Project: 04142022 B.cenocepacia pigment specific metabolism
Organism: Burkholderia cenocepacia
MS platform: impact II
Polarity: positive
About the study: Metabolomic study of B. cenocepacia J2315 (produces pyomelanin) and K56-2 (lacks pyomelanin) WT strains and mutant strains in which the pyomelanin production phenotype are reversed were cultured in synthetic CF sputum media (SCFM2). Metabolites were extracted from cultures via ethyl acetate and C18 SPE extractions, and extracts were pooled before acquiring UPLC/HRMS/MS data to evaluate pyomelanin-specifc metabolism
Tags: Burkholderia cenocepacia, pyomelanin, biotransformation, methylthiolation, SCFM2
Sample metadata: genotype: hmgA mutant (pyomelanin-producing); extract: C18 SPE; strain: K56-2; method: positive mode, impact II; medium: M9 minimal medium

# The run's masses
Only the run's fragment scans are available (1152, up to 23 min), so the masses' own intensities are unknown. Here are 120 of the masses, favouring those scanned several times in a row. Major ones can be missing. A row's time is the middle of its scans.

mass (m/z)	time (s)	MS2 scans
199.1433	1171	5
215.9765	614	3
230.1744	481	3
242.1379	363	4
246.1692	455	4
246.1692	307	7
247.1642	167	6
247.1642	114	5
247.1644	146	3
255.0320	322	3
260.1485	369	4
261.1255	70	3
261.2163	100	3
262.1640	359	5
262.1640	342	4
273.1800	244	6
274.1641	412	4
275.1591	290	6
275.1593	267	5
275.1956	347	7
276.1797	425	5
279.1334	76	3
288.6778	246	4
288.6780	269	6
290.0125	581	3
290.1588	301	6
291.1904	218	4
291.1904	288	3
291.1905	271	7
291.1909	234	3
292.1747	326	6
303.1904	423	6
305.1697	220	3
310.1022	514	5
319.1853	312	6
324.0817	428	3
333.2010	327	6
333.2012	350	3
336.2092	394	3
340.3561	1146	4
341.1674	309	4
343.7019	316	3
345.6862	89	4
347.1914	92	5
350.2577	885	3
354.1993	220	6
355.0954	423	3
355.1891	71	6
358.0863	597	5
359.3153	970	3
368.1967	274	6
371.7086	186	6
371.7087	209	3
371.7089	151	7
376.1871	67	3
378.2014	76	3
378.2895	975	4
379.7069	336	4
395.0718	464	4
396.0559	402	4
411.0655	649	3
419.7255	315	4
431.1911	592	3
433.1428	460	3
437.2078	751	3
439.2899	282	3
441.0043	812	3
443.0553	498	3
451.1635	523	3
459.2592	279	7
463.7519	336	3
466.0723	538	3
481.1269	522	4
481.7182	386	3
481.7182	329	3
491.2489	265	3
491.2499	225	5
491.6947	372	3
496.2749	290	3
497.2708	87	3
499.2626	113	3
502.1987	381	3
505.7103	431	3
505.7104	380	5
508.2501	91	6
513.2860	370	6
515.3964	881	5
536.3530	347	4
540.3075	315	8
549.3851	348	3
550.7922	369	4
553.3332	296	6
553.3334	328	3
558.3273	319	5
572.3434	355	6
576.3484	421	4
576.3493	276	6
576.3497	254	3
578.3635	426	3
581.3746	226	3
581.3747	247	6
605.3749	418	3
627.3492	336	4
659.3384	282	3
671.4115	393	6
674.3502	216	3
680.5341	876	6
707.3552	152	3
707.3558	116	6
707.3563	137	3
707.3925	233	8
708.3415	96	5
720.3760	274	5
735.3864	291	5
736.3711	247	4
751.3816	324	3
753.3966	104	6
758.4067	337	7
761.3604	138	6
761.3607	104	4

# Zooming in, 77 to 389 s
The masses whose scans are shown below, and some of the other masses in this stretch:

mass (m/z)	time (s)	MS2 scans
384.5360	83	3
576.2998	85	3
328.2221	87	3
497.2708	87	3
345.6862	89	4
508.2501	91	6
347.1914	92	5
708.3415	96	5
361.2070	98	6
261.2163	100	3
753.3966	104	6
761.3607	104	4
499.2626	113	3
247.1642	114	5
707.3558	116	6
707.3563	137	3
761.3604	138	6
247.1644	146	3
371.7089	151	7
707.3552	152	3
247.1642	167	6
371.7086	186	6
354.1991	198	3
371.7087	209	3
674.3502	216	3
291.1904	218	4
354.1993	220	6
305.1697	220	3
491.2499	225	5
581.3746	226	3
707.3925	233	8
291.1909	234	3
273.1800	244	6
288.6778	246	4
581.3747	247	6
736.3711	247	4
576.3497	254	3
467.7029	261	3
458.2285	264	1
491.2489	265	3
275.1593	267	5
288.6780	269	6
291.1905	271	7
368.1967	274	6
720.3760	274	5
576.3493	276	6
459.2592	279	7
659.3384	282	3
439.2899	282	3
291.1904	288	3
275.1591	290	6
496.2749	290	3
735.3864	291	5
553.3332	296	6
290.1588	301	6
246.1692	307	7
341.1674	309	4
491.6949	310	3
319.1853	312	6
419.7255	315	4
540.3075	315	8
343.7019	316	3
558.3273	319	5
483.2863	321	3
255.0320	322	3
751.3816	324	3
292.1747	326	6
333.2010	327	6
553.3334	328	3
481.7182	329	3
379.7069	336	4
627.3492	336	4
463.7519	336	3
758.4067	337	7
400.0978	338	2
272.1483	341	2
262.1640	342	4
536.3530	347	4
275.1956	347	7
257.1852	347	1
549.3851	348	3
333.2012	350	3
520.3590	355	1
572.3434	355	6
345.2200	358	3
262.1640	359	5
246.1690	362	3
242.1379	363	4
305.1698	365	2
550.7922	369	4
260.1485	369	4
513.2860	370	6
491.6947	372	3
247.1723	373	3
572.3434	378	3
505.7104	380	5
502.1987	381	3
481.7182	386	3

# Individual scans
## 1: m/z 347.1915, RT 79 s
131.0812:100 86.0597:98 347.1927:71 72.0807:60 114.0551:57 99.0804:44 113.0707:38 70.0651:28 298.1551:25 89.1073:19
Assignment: Tentative composition C14H27N4O6+. The call may need more than this one scan.
Peak formulas, by exact mass: m/z 70.0651 C4H8N+; m/z 72.0807 C4H10N+; m/z 86.0597 C4H8NO+; m/z 89.1073 C4H13N2+; m/z 99.0804 C6H11O+; m/z 113.0707 C5H9N2O+; m/z 114.0551 C5H8NO2+; m/z 347.1927 C14H27N4O6+ (precursor)

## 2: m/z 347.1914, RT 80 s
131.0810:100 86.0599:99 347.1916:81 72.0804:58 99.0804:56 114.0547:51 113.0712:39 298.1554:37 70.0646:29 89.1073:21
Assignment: Tentative composition C14H27N4O6+. The call may need more than this one scan.
Peak formulas, by exact mass: m/z 70.0646 C4H8N+; m/z 72.0804 C4H10N+; m/z 86.0599 C4H8NO+; m/z 89.1073 C4H13N2+; m/z 99.0804 C6H11O+; m/z 113.0712 C5H9N2O+; m/z 114.0547 C5H8NO2+; m/z 347.1916 C14H27N4O6+ (precursor)

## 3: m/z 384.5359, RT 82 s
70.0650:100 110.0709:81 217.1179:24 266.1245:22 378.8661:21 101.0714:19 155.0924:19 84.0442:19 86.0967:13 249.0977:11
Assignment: Low-mass fragments fit 101.0714 C4H9N2O+, 86.0967 C5H12N+, 84.0442 C4H6NO+, 70.0650 C4H8N+.

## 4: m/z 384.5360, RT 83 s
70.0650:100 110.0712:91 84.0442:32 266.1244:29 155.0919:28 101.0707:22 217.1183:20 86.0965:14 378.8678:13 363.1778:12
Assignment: Low-mass fragments fit 101.0707 C4H9N2O+, 86.0965 C5H12N+, 84.0442 C4H6NO+, 70.0650 C4H8N+.

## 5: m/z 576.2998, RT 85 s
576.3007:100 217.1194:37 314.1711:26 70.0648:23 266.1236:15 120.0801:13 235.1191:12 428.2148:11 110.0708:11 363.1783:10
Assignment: Low-mass fragments fit 70.0648 C4H8N+.

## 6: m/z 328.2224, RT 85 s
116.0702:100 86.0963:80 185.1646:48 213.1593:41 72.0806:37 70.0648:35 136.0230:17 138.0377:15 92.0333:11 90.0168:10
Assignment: C16H30N3O4+; most likely C16H29N3O4 as [M+H]+. No structure assigned.
Candidates for C16H29N3O4 [M+H]+, with the chance of each: Ile-Val-Pro, CCC(C)C(N)C(=O)NC(C(=O)N1CCCC1C(=O)O)C(C)C 0.10; Val-Ile-Pro, CCC(C)C(NC(=O)C(N)C(C)C)C(=O)N1CCCC1C(=O)O 0.08; Leu-Val-Pro, CC(C)CC(N)C(=O)NC(C(=O)N1CCCC1C(=O)O)C(C)C 0.06; Val-Leu-Pro, CC(C)CC(NC(=O)C(N)C(C)C)C(=O)N1CCCC1C(=O)O 0.04; something else 0.72
Peak formulas, by exact mass: m/z 70.0648 C4H8N+; m/z 72.0806 C4H10N+; m/z 86.0963 C5H12N+; m/z 92.0333 C2H6NO3+; m/z 116.0702 C5H10NO2+; m/z 185.1646 C10H21N2O+ loss of C6H9NO3; m/z 213.1593 C11H21N2O2+ loss of C5H9NO2

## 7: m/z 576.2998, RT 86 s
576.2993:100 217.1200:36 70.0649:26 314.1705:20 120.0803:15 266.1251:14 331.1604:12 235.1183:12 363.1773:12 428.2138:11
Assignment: Low-mass fragments fit 70.0649 C4H8N+.

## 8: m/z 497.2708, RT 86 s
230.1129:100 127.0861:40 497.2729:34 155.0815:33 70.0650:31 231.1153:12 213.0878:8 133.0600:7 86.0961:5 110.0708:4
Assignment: [M+H]+ of C22H36N6O7; a weak lead is CCC(C)C(NC(=O)C1CCCN1C(=O)CN)C(=O)N1CCCC1C(=O)NC(CC(N)=O)C(=O)O or something close to it. Likely class: Polypeptides.
Candidates for C22H36N6O7 [M+H]+, with the chance of each: CCC(C)C(NC(=O)C1CCCN1C(=O)CN)C(=O)N1CCCC1C(=O)NC(CC(N)=O)C(=O)O 0.20; CC(C)CC(NC(=O)C1CCCN1C(=O)CN)C(=O)N1CCCC1C(=O)NC(CC(N)=O)C(=O)O (in silico) 0.06; something else 0.74
Peak formulas, by exact mass: m/z 70.0650 C4H8N+; m/z 86.0961 C5H12N+; m/z 127.0861 C6H11N2O+; m/z 133.0600 C4H9N2O3+; m/z 155.0815 C7H11N2O2+; m/z 230.1129 C9H16N3O4+; m/z 497.2729 C22H37N6O7+ (precursor)

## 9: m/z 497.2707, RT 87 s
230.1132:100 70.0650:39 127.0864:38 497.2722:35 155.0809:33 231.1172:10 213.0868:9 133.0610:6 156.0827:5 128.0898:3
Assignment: [M+H]+ of C22H36N6O7; a weak lead is CCC(C)C(NC(=O)C1CCCN1C(=O)CN)C(=O)N1CCCC1C(=O)NC(CC(N)=O)C(=O)O or something close to it.
Peak formulas, by exact mass: m/z 70.0650 C4H8N+; m/z 127.0864 C6H11N2O+; m/z 133.0610 C4H9N2O3+; m/z 155.0809 C7H11N2O2+; m/z 230.1132 C9H16N3O4+; m/z 497.2722 C22H37N6O7+ (precursor)

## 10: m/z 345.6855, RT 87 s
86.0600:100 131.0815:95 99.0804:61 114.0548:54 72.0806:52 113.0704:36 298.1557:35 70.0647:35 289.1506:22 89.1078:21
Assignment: Low-mass fragments fit 114.0548 C5H8NO2+, 89.1078 C4H13N2+, 86.0600 C4H8NO+, 72.0806 C4H10N+, 70.0647 C4H8N+.

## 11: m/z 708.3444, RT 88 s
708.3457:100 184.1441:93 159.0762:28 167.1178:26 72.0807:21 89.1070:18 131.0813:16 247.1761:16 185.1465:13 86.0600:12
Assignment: Low-mass fragments fit 89.1070 C4H13N2+, 86.0600 C4H8NO+, 72.0807 C4H10N+.

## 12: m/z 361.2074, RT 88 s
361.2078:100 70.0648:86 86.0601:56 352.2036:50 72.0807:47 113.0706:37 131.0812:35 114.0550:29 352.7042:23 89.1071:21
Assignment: Tentative composition C15H29N4O6+. The call may need more than this one scan.
Peak formulas, by exact mass: m/z 70.0648 C4H8N+; m/z 72.0807 C4H10N+; m/z 86.0601 C4H8NO+; m/z 89.1071 C4H13N2+; m/z 113.0706 C5H9N2O+; m/z 114.0550 C5H8NO2+; m/z 361.2078 C15H29N4O6+ (precursor)

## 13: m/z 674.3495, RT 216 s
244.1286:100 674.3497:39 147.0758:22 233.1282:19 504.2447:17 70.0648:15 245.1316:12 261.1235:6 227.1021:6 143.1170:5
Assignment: [M+H]+ of C32H47N7O9; a weak lead is CC(N)C(=O)NC(C(=O)N1CCCC1C(=O)NC(Cc1ccc(O)cc1)C(=O)N1CCCC1C(=O)NC(CCC(N)=O)C(=O)O)C(C)C or something close to it.
Peak formulas, by exact mass: m/z 70.0648 C4H8N+; m/z 143.1170 C7H15N2O+; m/z 147.0758 C5H11N2O3+; m/z 233.1282 C13H17N2O2+; m/z 261.1235 C14H17N2O3+; m/z 674.3497 C32H48N7O9+ (precursor)

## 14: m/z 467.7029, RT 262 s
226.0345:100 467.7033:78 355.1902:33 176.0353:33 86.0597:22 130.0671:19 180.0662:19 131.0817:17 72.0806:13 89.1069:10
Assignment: Low-mass fragments fit 89.1069 C4H13N2+, 86.0597 C4H8NO+, 72.0806 C4H10N+.

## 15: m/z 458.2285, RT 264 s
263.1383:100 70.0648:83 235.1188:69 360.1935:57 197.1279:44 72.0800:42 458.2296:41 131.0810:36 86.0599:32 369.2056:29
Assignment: Low-mass fragments fit 86.0599 C4H8NO+, 72.0800 C4H10N+, 70.0648 C4H8N+. Formula candidates: C24H32N3O6+ 0.17.

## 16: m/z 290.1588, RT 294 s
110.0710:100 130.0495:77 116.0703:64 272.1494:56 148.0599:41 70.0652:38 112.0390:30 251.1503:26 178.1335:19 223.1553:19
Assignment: C13H24NO6+; most likely C13H23NO6 as [M+H]+. No structure assigned. Likely class: Carboxylic acids and derivatives.
Candidates for C13H23NO6 [M+H]+, with the chance of each: 2-(3-hydroxyoctanoylamino)pentanedioic acid, CCCCCC(O)CC(=O)NC(CCC(=O)O)C(=O)O (in silico) 0.13; something else 0.87
Peak formulas, by exact mass: m/z 70.0652 C4H8N+; m/z 112.0390 C5H6NO2+ loss of C8H18O4; m/z 116.0703 C5H10NO2+ loss of C8H14O4; m/z 130.0495 C5H8NO3+ loss of C8H16O3; m/z 148.0599 C5H10NO4+ loss of C8H14O2; m/z 223.1553 C10H23O5+ loss of C3HNO; m/z 251.1503 C11H23O6+ loss of C2HN; m/z 272.1494 C13H22NO5+ loss of H2O

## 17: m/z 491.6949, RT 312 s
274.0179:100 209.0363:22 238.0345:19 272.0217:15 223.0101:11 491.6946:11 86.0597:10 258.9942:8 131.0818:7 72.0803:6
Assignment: Low-mass fragments fit 86.0597 C4H8NO+, 72.0803 C4H10N+.

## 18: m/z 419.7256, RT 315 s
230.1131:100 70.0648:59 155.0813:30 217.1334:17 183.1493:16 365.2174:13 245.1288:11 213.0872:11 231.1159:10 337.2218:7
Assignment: Low-mass fragments fit 70.0648 C4H8N+.

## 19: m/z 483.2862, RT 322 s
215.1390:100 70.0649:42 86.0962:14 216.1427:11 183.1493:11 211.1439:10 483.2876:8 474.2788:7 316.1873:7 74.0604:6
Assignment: Low-mass fragments fit 86.0962 C5H12N+, 74.0604 C3H8NO+, 70.0649 C4H8N+.

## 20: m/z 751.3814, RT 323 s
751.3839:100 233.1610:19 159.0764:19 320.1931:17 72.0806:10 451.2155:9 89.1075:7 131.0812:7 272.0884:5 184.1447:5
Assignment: C30H55N8O14+; most likely C30H54N8O14 as [M+H]+. No structure assigned.
Peak formulas, by exact mass: m/z 72.0806 C4H10N+; m/z 89.1075 C4H13N2+; m/z 159.0764 C6H11N2O3+; m/z 184.1447 C9H18N3O+; m/z 233.1610 C9H21N4O3+; m/z 320.1931 C12H26N5O5+; m/z 751.3839 C30H55N8O14+ (precursor)

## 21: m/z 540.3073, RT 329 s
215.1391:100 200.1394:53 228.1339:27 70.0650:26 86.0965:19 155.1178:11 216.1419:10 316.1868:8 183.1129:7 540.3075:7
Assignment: Low-mass fragments fit 86.0965 C5H12N+, 70.0650 C4H8N+.

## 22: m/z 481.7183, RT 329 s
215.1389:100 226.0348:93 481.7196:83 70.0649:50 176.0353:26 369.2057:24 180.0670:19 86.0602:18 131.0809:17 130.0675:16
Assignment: Low-mass fragments fit 86.0602 C4H8NO+, 70.0649 C4H8N+.

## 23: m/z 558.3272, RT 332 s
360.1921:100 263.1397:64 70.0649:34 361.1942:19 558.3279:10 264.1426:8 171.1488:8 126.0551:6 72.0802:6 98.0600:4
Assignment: [M+H]+ of C29H43N5O6; probably CC(C)C(N)C(=O)NC(C(=O)N1CCCC1C(=O)N1CCCC1C(=O)NC(Cc1ccccc1)C(=O)O)C(C)C or a near isomer. Likely class: Polypeptides.
Peak formulas, by exact mass: m/z 70.0649 C4H8N+; m/z 72.0802 C4H10N+; m/z 98.0600 C5H8NO+; m/z 126.0551 C6H8NO2+; m/z 171.1488 C9H19N2O+; m/z 263.1397 C14H19N2O3+; m/z 360.1921 C19H26N3O4+ loss of C10H18N2O2; m/z 558.3279 C29H44N5O6+ (precursor)

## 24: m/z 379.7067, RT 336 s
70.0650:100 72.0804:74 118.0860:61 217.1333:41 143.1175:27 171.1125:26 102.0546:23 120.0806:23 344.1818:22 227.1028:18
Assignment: Low-mass fragments fit 120.0806 C8H10N+, 118.0860 C5H12NO2+, 102.0546 C4H8NO2+, 72.0804 C4H10N+, 70.0650 C4H8N+.

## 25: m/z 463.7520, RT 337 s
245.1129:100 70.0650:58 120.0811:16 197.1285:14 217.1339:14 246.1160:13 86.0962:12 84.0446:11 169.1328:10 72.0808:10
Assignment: Low-mass fragments fit 120.0811 C8H10N+, 86.0962 C5H12N+, 84.0446 C4H6NO+, 72.0808 C4H10N+, 70.0650 C4H8N+.

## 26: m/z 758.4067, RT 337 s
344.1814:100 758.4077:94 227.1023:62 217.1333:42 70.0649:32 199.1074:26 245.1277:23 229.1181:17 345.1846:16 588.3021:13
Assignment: C37H56N7O10+; most likely C37H55N7O10 as [M+H]+. No structure assigned. This scan alone may not settle the call.
Candidates for C37H55N7O10 [M+H]+, with the chance of each: CC(NC(=O)C(N)C(C)C)C(=O)N1CCCC1C(=O)NC(Cc1ccccc1)C(=O)N1CCCC1C(=O)NC(CCC(=O)O)C(=O)NC(C(=O)O)C(C)C (in silico) 0.18; something else 0.82
Peak formulas, by exact mass: m/z 70.0649 C4H8N+; m/z 199.1074 C9H15N2O3+; m/z 217.1333 C13H17N2O+; m/z 245.1277 C14H17N2O2+; m/z 758.4077 C37H56N7O10+ (precursor)

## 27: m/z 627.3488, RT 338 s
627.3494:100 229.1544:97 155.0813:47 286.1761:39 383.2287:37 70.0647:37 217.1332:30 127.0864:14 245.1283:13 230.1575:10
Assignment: [M+H]+ of C32H46N6O7; probably Isoleucine, L-prolyl-phenylalanyl-prolylglycyl-prolyl-, CCC(C)C(NC(=O)C1CCCN1C(=O)CNC(=O)C1CCCN1C(=O)C(Cc1ccccc1)NC(=O)C1CCCN1)C(=O)O or a near isomer.
Peak formulas, by exact mass: m/z 70.0647 C4H8N+; m/z 127.0864 C6H11N2O+; m/z 155.0813 C7H11N2O2+; m/z 217.1332 C13H17N2O+; m/z 229.1544 C11H21N2O3+; m/z 245.1283 C14H17N2O2+; m/z 286.1761 C13H24N3O4+; m/z 383.2287 C18H31N4O5+; m/z 627.3494 C32H47N6O7+ (precursor)

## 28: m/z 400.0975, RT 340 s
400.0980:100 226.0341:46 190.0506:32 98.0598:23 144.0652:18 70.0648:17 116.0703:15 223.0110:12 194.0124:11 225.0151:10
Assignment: Formula candidates: C17H23NO6PS+ 0.53. The first would be C17H22NO6PS as [M+H]+. If C17H23NO6PS+: fragment formulas: 190.0506 C10H8NO3+, 144.0652 C6H10NO3+, 116.0703 C5H10NO2+, 98.0598 C5H8NO+, 70.0648 C4H8N+.

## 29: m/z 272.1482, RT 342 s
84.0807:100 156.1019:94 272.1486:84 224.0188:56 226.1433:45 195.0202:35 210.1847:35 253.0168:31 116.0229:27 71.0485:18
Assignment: Losses from the precursor: CH2O2 to 226.1433. Low-mass fragments fit 84.0807 C5H10N+.

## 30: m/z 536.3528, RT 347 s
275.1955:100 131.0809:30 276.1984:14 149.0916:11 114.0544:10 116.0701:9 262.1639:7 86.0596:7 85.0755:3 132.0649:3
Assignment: Low-mass fragments fit 149.0916 C5H13N2O3+, 116.0701 C5H10NO2+, 86.0596 C4H8NO+.

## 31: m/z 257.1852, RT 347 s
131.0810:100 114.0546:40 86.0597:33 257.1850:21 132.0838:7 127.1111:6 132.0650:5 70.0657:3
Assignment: C13H25N2O3+; most likely C13H24N2O3 as [M+H]+. No structure assigned.
Peak formulas, by exact mass: m/z 86.0597 C4H8NO+ loss of C9H17NO2; m/z 114.0546 C5H8NO2+ loss of C8H17NO; m/z 127.1111 C8H15O+ loss of C5H10N2O2; m/z 132.0650 C5H10NO3+ loss of C8H15N; m/z 257.1850 C13H25N2O3+ (precursor)

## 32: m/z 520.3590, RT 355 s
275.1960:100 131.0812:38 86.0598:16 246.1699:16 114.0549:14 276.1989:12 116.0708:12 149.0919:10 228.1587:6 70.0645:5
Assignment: Low-mass fragments fit 116.0708 C5H10NO2+, 114.0549 C5H8NO2+, 86.0598 C4H8NO+, 70.0645 C4H8N+. Formula candidates: C25H50N3O8+ 0.10.

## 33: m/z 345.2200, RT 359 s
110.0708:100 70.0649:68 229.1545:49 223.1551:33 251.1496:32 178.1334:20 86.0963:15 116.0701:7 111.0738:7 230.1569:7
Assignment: Low-mass fragments fit 116.0701 C5H10NO2+, 86.0963 C5H12N+, 70.0649 C4H8N+.

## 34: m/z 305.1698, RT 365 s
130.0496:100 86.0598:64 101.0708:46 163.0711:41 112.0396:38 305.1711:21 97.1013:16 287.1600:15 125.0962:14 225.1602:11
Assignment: C13H25N2O6+; most likely C13H24N2O6 as [M+H]+. No structure assigned.
Peak formulas, by exact mass: m/z 86.0598 C4H8NO+; m/z 97.1013 C7H13+; m/z 101.0708 C4H9N2O+; m/z 112.0396 C5H6NO2+ loss of C8H19NO4; m/z 125.0962 C8H13O+ loss of C5H12N2O5; m/z 130.0496 C5H8NO3+ loss of C8H17NO3; m/z 163.0711 C5H11N2O4+ loss of C8H14O2; m/z 225.1602 C12H21N2O2+ loss of CH4O4; m/z 287.1600 C13H23N2O5+ loss of H2O; m/z 305.1711 C13H25N2O6+ (precursor)

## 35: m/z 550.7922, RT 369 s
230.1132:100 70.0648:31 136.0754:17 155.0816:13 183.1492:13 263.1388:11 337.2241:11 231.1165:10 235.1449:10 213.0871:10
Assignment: Low-mass fragments fit 70.0648 C4H8N+.

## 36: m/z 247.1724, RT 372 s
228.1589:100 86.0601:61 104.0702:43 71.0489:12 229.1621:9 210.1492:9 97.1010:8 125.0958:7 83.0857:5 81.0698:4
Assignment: Low-mass fragments fit 97.1010 C7H13+.

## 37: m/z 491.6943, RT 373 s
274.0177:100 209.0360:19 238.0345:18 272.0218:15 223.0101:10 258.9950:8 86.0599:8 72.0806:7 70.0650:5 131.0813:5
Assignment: Low-mass fragments fit 86.0599 C4H8NO+, 72.0806 C4H10N+, 70.0650 C4H8N+.

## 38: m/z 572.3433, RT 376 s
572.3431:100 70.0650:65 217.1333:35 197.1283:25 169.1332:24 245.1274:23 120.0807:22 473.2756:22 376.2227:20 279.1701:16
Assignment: [M+H]+ of C30H45N5O6; a weak lead is CC(C)CC(NC(=O)C(Cc1ccccc1)NC(=O)C1CCCN1C(=O)C1CCCN1C(=O)C(N)C(C)C)C(=O)O or something close to it. Likely class: Polypeptides.
Peak formulas, by exact mass: m/z 70.0650 C4H8N+; m/z 120.0807 C8H10N+; m/z 169.1332 C9H17N2O+; m/z 197.1283 C10H17N2O2+; m/z 217.1333 C13H17N2O+; m/z 245.1274 C14H17N2O2+; m/z 279.1701 C15H23N2O3+; m/z 376.2227 C20H30N3O4+ loss of C10H16N2O2; m/z 473.2756 C25H37N4O5+ loss of C5H9NO; m/z 572.3431 C30H46N5O6+ (precursor)

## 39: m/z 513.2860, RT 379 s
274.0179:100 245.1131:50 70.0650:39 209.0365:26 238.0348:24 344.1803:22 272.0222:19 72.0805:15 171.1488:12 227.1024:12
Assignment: Low-mass fragments fit 72.0805 C4H10N+, 70.0650 C4H8N+.

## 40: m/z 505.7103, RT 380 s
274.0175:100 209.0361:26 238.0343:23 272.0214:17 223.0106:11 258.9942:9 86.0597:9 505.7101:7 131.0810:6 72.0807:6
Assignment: Low-mass fragments fit 86.0597 C4H8NO+, 72.0807 C4H10N+.

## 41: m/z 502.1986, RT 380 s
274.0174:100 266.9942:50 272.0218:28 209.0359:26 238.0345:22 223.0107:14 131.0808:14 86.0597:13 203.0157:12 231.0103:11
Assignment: Low-mass fragments fit 86.0597 C4H8NO+.

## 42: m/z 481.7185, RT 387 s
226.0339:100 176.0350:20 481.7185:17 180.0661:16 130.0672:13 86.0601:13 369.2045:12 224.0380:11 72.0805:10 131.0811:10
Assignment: Low-mass fragments fit 86.0601 C4H8NO+, 72.0805 C4H10N+.

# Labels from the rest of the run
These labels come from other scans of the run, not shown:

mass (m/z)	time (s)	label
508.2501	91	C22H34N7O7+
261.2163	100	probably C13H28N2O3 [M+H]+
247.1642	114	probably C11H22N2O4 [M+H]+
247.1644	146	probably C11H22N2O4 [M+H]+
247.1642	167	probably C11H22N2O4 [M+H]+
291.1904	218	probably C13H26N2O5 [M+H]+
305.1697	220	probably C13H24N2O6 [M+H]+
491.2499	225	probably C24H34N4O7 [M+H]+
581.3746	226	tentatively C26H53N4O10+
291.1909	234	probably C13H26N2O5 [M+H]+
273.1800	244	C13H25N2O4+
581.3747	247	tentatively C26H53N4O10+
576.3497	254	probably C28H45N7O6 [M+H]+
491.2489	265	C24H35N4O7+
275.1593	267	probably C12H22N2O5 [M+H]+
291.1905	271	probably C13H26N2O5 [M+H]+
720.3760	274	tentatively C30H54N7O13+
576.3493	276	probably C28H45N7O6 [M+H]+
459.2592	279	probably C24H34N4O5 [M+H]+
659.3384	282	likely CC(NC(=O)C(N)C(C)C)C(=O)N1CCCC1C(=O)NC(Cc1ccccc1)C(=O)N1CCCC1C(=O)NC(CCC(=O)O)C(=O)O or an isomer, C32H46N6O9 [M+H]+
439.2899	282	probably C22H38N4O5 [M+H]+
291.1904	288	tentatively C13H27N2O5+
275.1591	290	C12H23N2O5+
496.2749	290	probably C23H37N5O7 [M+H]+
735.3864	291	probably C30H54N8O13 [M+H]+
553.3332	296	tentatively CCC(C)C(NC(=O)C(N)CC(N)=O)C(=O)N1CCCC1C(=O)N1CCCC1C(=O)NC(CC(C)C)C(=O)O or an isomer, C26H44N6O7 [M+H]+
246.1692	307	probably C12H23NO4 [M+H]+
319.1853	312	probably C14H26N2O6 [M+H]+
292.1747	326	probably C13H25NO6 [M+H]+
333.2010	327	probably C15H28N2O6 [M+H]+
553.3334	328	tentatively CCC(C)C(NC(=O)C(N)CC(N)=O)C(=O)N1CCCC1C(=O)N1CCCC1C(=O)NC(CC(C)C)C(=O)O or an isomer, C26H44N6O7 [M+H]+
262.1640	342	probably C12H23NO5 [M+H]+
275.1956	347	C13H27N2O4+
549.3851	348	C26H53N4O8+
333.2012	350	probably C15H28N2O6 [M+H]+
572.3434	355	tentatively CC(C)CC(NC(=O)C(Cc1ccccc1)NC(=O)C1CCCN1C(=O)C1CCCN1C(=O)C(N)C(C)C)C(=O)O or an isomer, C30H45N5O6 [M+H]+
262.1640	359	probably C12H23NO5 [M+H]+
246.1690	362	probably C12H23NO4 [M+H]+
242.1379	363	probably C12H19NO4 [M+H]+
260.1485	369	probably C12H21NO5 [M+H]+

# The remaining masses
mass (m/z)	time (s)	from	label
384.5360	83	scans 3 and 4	unassigned
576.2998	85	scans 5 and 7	unassigned
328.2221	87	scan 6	probably C16H29N3O4 [M+H]+
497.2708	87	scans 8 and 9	tentatively CCC(C)C(NC(=O)C1CCCN1C(=O)CN)C(=O)N1CCCC1C(=O)NC(CC(N)=O)C(=O)O or an isomer, C22H36N6O7 [M+H]+
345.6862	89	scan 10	unassigned
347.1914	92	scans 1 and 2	tentatively C14H27N4O6+
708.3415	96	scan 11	unassigned
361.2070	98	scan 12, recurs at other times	tentatively C15H29N4O6+ (perhaps background, or a peak's tail)
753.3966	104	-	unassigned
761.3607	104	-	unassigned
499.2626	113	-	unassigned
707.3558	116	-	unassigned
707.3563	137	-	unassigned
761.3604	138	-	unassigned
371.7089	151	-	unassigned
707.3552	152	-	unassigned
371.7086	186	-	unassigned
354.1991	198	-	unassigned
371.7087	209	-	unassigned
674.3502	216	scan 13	tentatively CC(N)C(=O)NC(C(=O)N1CCCC1C(=O)NC(Cc1ccc(O)cc1)C(=O)N1CCCC1C(=O)NC(CCC(N)=O)C(=O)O)C(C)C or an isomer, C32H47N7O9 [M+H]+
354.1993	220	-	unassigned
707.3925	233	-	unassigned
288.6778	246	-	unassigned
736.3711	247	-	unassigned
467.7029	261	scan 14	unassigned
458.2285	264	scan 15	unassigned
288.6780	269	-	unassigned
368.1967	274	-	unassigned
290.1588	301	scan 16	probably C13H23NO6 [M+H]+
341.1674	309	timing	probably [M+Na]+ of the molecule that gives 319.1853 (C14H26N2O6)
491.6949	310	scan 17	unassigned
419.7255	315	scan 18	unassigned
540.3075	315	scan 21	unassigned
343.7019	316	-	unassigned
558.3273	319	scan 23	likely CC(C)C(N)C(=O)NC(C(=O)N1CCCC1C(=O)N1CCCC1C(=O)NC(Cc1ccccc1)C(=O)O)C(C)C or an isomer, C29H43N5O6 [M+H]+
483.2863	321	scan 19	unassigned
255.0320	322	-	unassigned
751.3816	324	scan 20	probably C30H54N8O14 [M+H]+
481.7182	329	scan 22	unassigned
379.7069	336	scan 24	unassigned
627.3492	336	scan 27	likely Isoleucine, L-prolyl-phenylalanyl-prolylglycyl-prolyl- or an isomer, C32H46N6O7 [M+H]+
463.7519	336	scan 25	unassigned
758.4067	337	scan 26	probably C37H55N7O10 [M+H]+
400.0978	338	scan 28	unassigned
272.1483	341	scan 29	unassigned
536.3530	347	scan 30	unassigned
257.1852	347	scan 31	probably C13H24N2O3 [M+H]+
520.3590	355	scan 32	unassigned
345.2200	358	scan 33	unassigned
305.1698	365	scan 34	probably C13H24N2O6 [M+H]+
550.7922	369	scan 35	unassigned
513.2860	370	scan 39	unassigned
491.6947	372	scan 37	unassigned
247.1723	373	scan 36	unassigned
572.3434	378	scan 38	tentatively CC(C)CC(NC(=O)C(Cc1ccccc1)NC(=O)C1CCCN1C(=O)C1CCCN1C(=O)C(N)C(C)C)C(=O)O or an isomer, C30H45N5O6 [M+H]+
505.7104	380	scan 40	unassigned
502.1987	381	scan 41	unassigned
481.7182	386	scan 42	unassigned

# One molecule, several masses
- At 312 s, 2 masses probably come from one molecule, C14H26N2O6: 319.1853 [M+H]+ and 341.1674 [M+Na]+.